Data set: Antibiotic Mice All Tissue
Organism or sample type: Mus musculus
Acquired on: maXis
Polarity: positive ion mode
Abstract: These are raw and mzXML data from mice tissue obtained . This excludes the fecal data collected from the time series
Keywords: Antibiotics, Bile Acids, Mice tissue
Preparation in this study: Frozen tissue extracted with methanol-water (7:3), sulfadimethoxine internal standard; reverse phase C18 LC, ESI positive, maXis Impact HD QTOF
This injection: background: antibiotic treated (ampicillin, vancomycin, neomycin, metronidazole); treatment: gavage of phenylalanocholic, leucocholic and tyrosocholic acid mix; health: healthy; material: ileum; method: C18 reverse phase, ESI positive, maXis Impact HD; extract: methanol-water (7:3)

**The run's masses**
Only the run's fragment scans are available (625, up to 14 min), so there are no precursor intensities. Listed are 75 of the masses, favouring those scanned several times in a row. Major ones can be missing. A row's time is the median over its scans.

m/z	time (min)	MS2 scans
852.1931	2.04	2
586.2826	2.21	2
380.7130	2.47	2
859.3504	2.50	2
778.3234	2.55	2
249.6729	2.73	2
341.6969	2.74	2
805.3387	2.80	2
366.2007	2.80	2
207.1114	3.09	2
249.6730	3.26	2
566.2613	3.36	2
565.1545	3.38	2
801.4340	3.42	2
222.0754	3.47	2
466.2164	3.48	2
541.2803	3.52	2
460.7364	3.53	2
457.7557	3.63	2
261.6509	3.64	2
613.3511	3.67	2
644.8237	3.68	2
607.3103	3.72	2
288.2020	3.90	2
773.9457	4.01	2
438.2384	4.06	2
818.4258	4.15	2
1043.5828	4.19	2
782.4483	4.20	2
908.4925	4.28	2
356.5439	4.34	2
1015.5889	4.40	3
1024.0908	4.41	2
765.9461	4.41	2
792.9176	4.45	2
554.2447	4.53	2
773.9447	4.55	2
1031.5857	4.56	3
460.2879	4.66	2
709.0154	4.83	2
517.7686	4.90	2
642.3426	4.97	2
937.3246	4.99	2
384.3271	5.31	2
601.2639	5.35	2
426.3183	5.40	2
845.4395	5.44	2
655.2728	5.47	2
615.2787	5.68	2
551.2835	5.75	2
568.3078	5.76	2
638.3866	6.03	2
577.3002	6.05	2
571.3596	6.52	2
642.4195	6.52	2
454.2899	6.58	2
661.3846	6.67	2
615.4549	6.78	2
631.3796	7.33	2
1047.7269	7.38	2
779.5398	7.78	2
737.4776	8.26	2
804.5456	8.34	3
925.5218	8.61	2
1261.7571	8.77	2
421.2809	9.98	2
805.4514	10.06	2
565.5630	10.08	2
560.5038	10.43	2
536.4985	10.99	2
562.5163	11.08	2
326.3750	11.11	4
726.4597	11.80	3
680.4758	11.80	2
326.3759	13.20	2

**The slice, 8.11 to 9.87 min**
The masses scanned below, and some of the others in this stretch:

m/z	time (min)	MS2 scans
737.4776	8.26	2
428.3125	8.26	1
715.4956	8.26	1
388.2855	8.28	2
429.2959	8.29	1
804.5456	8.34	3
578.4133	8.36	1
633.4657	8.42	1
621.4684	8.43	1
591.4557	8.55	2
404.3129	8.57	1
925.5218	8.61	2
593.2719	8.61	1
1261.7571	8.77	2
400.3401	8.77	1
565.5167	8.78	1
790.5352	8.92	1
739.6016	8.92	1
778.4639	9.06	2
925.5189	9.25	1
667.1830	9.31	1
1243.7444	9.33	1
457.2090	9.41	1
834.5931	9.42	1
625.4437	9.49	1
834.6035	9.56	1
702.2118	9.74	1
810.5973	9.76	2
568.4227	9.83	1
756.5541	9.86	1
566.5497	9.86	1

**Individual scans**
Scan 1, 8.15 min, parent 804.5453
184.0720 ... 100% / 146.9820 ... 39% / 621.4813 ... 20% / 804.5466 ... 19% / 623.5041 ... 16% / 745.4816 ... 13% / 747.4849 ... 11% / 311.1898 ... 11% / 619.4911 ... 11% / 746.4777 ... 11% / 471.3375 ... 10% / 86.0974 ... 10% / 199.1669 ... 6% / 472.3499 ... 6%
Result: Likely formula C46H78NO8P ([M+H]+, ion C46H79NO8P+). This scan alone may not settle the call.
Peaks: 86.0974 = C5H12N+; 184.0720 = C5H15NO4P+; 199.1669 = C12H23O2+; 472.3499 = C26H51NO4P+; 745.4816 = C43H70O8P+; 746.4777 = C42H69NO8P+; 804.5466 = C46H79NO8P+ (precursor)

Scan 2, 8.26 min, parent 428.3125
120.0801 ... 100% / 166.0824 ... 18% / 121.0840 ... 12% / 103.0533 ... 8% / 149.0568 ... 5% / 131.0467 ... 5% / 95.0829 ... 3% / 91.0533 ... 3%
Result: Likely formula C27H41NO3 ([M+H]+, ion C27H42NO3+). Class: Carboxylic acids and derivatives.
Peaks: 103.0533 = C8H7+; 120.0801 = C8H10N+

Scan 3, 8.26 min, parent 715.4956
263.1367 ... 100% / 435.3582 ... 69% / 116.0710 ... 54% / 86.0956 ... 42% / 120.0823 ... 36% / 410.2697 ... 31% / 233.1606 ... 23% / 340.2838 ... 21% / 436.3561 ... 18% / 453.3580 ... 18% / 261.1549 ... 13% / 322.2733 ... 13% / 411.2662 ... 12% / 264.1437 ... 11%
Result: Likely formula C40H66N4O7 ([M+H]+, ion C40H67N4O7+). Class: Polypeptides.
Peaks: 86.0956 = C5H12N+; 116.0710 = C5H10NO2+; 233.1606 = C9H21N4O3+; 261.1549 = C10H21N4O4+; 263.1367 = C14H19N2O3+; 264.1437 = C11H22NO6+; 322.2733 = C20H36NO2+; 340.2838 = C20H38NO3+; 410.2697 = C26H36NO3+; 411.2662 = C25H35N2O3+; 436.3561 = C30H46NO+

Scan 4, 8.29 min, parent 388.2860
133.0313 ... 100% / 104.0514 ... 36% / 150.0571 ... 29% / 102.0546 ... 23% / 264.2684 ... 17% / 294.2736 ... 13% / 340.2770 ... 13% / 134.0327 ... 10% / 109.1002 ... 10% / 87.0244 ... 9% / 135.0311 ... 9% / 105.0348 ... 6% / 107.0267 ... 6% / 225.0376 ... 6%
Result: Level 3: C21H41NO3S | [M+H]+ | Met-C16:0 or isomer | CCCCCCCCCCCCCCCC(=O)NC(CCSC)C(=O)O Chain isomers are possible.
Peaks: 87.0244 = C4H7S+; 102.0546 = C4H8NO2+; 104.0514 = C4H10NS+; 109.1002 = C8H13+; 133.0313 = C5H9O2S+; 150.0571 = C5H12NO2S+; 264.2684 = C18H34N+

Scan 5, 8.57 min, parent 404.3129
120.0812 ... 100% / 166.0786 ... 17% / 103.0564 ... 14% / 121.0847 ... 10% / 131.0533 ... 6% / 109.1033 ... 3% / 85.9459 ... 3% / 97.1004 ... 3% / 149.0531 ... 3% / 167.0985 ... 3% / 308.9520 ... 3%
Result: Likely Phe-C16:0, CCCCCCCCCCCCCCCC(=O)NC(Cc1ccccc1)C(=O)O or a close isomer (C25H41NO3, [M+H]+). Class: Carboxylic acids and derivatives.
Peaks: 120.0812 = C8H10N+

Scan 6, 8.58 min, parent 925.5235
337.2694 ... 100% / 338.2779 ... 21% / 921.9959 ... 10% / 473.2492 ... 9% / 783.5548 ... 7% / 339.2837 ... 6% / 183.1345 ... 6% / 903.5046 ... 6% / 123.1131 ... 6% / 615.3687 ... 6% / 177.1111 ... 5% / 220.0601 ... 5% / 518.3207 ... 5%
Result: Tentatively CCCCCC=CCC=CCCCCCCCC(=O)OCC(O)COP(=O)(O)OCC(O)COP(=O)(O)OCC(O)COC(=O)CCCCCCCC=CCC=CCCCCC or a related isomer (C45H82O15P2, [M+H]+). This scan alone may not settle the call.
Chance of each structure for C45H82O15P2 [M+H]+: CCCCCC=CCC=CCCCCCCCC(=O)OCC(O)COP(=O)(O)OCC(O)COP(=O)(O)OCC(O)COC(=O)CCCCCCCC=CCC=CCCCCC 0.25; DLCL 36:4, CCCCCC=CC=CCCCCCCCCC(=O)OCC(O)COP(=O)(O)OCC(O)COP(=O)(O)OCC(O)COC(=O)CCCCCCCCC=CC=CCCCCC 0.04; CCC=CC=CC=CCCCCCCCCCC(=O)OCC(O)COP(=O)(O)OCC(O)COP(=O)(O)OCC(O)COC(=O)CCCCCCCCCC=CCCCCCC 0.03; CCC=CCC=CCC=CCCCCCCCC(=O)OCC(O)COP(=O)(O)OCC(O)COP(=O)(O)OCC(O)COC(=O)CCCCCCCC=CCCCCCCCC 0.03; CCC=CCC=CCC=CCCCCCCCC(=O)OCC(O)COP(=O)(O)OCC(O)COP(=O)(O)OCC(O)COC(=O)CCCCCCCCCC=CCCCCCC 0.03; something else 0.62
Peaks: 177.1111 = C8H17O4+; 337.2694 = C21H37O3+

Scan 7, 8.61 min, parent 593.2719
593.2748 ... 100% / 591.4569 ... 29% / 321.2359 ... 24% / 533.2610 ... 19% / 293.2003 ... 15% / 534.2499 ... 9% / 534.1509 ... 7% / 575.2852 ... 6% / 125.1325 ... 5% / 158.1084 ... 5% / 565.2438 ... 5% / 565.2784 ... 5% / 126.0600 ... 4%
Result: Mass differences fit CO to 565.2784, C2H4 to 565.2438. Low-mass fragments fit 125.1325 C9H17+. Formula: undetermined. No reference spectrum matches.

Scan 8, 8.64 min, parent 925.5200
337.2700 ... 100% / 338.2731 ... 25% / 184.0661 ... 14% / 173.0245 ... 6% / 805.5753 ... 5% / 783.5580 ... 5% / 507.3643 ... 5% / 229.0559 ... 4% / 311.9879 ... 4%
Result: Tentatively CCCCCC=CCC=CCCCCCCCC(=O)OCC(O)COP(=O)(O)OCC(O)COP(=O)(O)OCC(O)COC(=O)CCCCCCCC=CCC=CCCCCC or a related isomer (C45H82O15P2, [M+H]+).
Chance of each structure for C45H82O15P2 [M+H]+: CCCCCC=CCC=CCCCCCCCC(=O)OCC(O)COP(=O)(O)OCC(O)COP(=O)(O)OCC(O)COC(=O)CCCCCCCC=CCC=CCCCCC 0.50; something else 0.50
Peaks: 229.0559 = C6H13O9+; 337.2700 = C21H37O3+

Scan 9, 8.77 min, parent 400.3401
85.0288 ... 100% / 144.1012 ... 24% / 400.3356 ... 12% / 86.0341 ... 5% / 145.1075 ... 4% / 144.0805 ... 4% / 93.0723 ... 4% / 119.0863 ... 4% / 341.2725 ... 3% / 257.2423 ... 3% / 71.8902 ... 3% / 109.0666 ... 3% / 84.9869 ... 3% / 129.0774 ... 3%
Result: Composition C23H46NO4+; not identified further. Class: Fatty Acyls.
Peaks: 85.0288 = C4H5O2+; 144.0805 = C10H10N+; 144.1012 = C7H14NO2+

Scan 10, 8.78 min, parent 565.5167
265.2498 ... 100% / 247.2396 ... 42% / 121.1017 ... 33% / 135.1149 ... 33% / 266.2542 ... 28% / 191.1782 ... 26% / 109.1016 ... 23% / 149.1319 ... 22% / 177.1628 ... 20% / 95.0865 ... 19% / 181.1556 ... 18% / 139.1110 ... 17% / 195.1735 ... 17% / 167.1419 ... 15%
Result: Composition C36H69O4+; not identified further. Class: Fatty Acyls.
Peaks: 95.0865 = C7H11+; 109.1016 = C8H13+; 121.1017 = C9H13+; 135.1149 = C10H15+; 139.1110 = C9H15O+; 149.1319 = C11H17+; 167.1419 = C11H19O+; 177.1628 = C13H21+; 191.1782 = C14H23+; 195.1735 = C13H23O+; 247.2396 = C18H31+; 265.2498 = C18H33O+

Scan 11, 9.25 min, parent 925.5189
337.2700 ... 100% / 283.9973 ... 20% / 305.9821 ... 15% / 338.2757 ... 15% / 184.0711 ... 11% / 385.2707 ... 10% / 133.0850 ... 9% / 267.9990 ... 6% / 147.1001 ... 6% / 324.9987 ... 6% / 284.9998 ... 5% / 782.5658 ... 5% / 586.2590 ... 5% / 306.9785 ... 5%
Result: Tentatively CCCCCC=CCC=CCCCCCCCC(=O)OCC(O)COP(=O)(O)OCC(O)COP(=O)(O)OCC(O)COC(=O)CCCCCCCC=CCC=CCCCCC or a related isomer (C45H82O15P2, [M+H]+).
Chance of each structure for C45H82O15P2 [M+H]+: CCCCCC=CCC=CCCCCCCCC(=O)OCC(O)COP(=O)(O)OCC(O)COP(=O)(O)OCC(O)COC(=O)CCCCCCCC=CCC=CCCCCC 0.45; DLCL 36:4, CCCCCC=CC=CCCCCCCCCC(=O)OCC(O)COP(=O)(O)OCC(O)COP(=O)(O)OCC(O)COC(=O)CCCCCCCCC=CC=CCCCCC 0.03; something else 0.52
Peaks: 133.0850 = C6H13O3+; 147.1001 = C7H15O3+; 337.2700 = C21H37O3+

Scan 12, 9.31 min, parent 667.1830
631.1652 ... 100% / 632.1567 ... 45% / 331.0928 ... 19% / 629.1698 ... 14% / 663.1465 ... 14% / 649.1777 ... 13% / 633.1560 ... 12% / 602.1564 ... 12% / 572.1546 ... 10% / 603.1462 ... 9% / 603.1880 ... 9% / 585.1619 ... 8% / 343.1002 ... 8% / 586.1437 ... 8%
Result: Mass differences fit H2O to 649.1777, 2 H2O to 631.1652. Formula: undetermined. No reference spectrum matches.

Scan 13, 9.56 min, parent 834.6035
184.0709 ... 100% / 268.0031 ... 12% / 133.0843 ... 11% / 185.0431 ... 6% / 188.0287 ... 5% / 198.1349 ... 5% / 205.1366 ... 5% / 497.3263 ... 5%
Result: A weak lead: PC 40:6, C48H84NO8P, [M+H]+. This scan alone may not settle the call.
Peaks: 184.0709 = C5H15NO4P+; 185.0431 = C8H9O5+

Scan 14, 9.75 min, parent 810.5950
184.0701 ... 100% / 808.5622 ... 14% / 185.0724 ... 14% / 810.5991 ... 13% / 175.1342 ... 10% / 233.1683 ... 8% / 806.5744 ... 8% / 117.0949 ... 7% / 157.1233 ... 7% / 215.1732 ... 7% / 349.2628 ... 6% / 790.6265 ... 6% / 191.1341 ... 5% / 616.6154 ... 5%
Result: Ion formula probably C46H85NO8P+.

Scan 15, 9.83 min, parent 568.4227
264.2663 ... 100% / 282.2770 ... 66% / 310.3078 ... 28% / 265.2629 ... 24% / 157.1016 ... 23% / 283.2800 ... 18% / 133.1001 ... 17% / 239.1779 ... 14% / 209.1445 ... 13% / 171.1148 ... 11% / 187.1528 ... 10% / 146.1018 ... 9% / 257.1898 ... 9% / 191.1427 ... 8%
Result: Formula: undetermined. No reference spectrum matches.

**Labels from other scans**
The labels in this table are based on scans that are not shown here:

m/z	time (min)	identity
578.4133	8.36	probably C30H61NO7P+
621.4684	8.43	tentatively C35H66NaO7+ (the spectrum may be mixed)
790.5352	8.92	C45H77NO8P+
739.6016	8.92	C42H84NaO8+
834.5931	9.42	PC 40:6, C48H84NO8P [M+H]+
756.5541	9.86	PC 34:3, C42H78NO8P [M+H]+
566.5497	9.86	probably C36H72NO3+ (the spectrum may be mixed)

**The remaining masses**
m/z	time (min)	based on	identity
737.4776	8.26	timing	probably [M+Na]+ of the molecule that gives 715.4956 (C40H66N4O7)
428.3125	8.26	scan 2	probably C27H41NO3 [M+H]+
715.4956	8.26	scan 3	probably C40H66N4O7 [M+H]+
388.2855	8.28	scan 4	tentatively Met-C16:0 or an isomer, C21H41NO3S [M+H]+
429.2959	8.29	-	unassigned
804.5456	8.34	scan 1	probably C46H78NO8P [M+H]+
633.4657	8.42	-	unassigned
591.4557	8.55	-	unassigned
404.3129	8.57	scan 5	likely Phe-C16:0 or an isomer, C25H41NO3 [M+H]+
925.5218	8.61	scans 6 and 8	tentatively CCCCCC=CCC=CCCCCCCCC(=O)OCC(O)COP(=O)(O)OCC(O)COP(=O)(O)OCC(O)COC(=O)CCCCCCCC=CCC=CCCCCC or an isomer, C45H82O15P2 [M+H]+
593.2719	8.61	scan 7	unassigned
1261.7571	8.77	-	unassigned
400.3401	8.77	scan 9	C23H46NO4+
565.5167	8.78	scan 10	C36H69O4+
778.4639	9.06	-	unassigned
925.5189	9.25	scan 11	tentatively CCCCCC=CCC=CCCCCCCCC(=O)OCC(O)COP(=O)(O)OCC(O)COP(=O)(O)OCC(O)COC(=O)CCCCCCCC=CCC=CCCCCC or an isomer, C45H82O15P2 [M+H]+
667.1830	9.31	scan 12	unassigned
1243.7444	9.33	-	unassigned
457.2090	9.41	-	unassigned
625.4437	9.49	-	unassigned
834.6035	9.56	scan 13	tentatively PC 40:6, C48H84NO8P [M+H]+
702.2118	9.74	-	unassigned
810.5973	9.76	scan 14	tentatively C46H85NO8P+
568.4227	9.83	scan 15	unassigned

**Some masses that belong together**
- At 8.26 min, 2 masses probably come from one molecule, C40H66N4O7: 715.4956 [M+H]+ and 737.4776 [M+Na]+.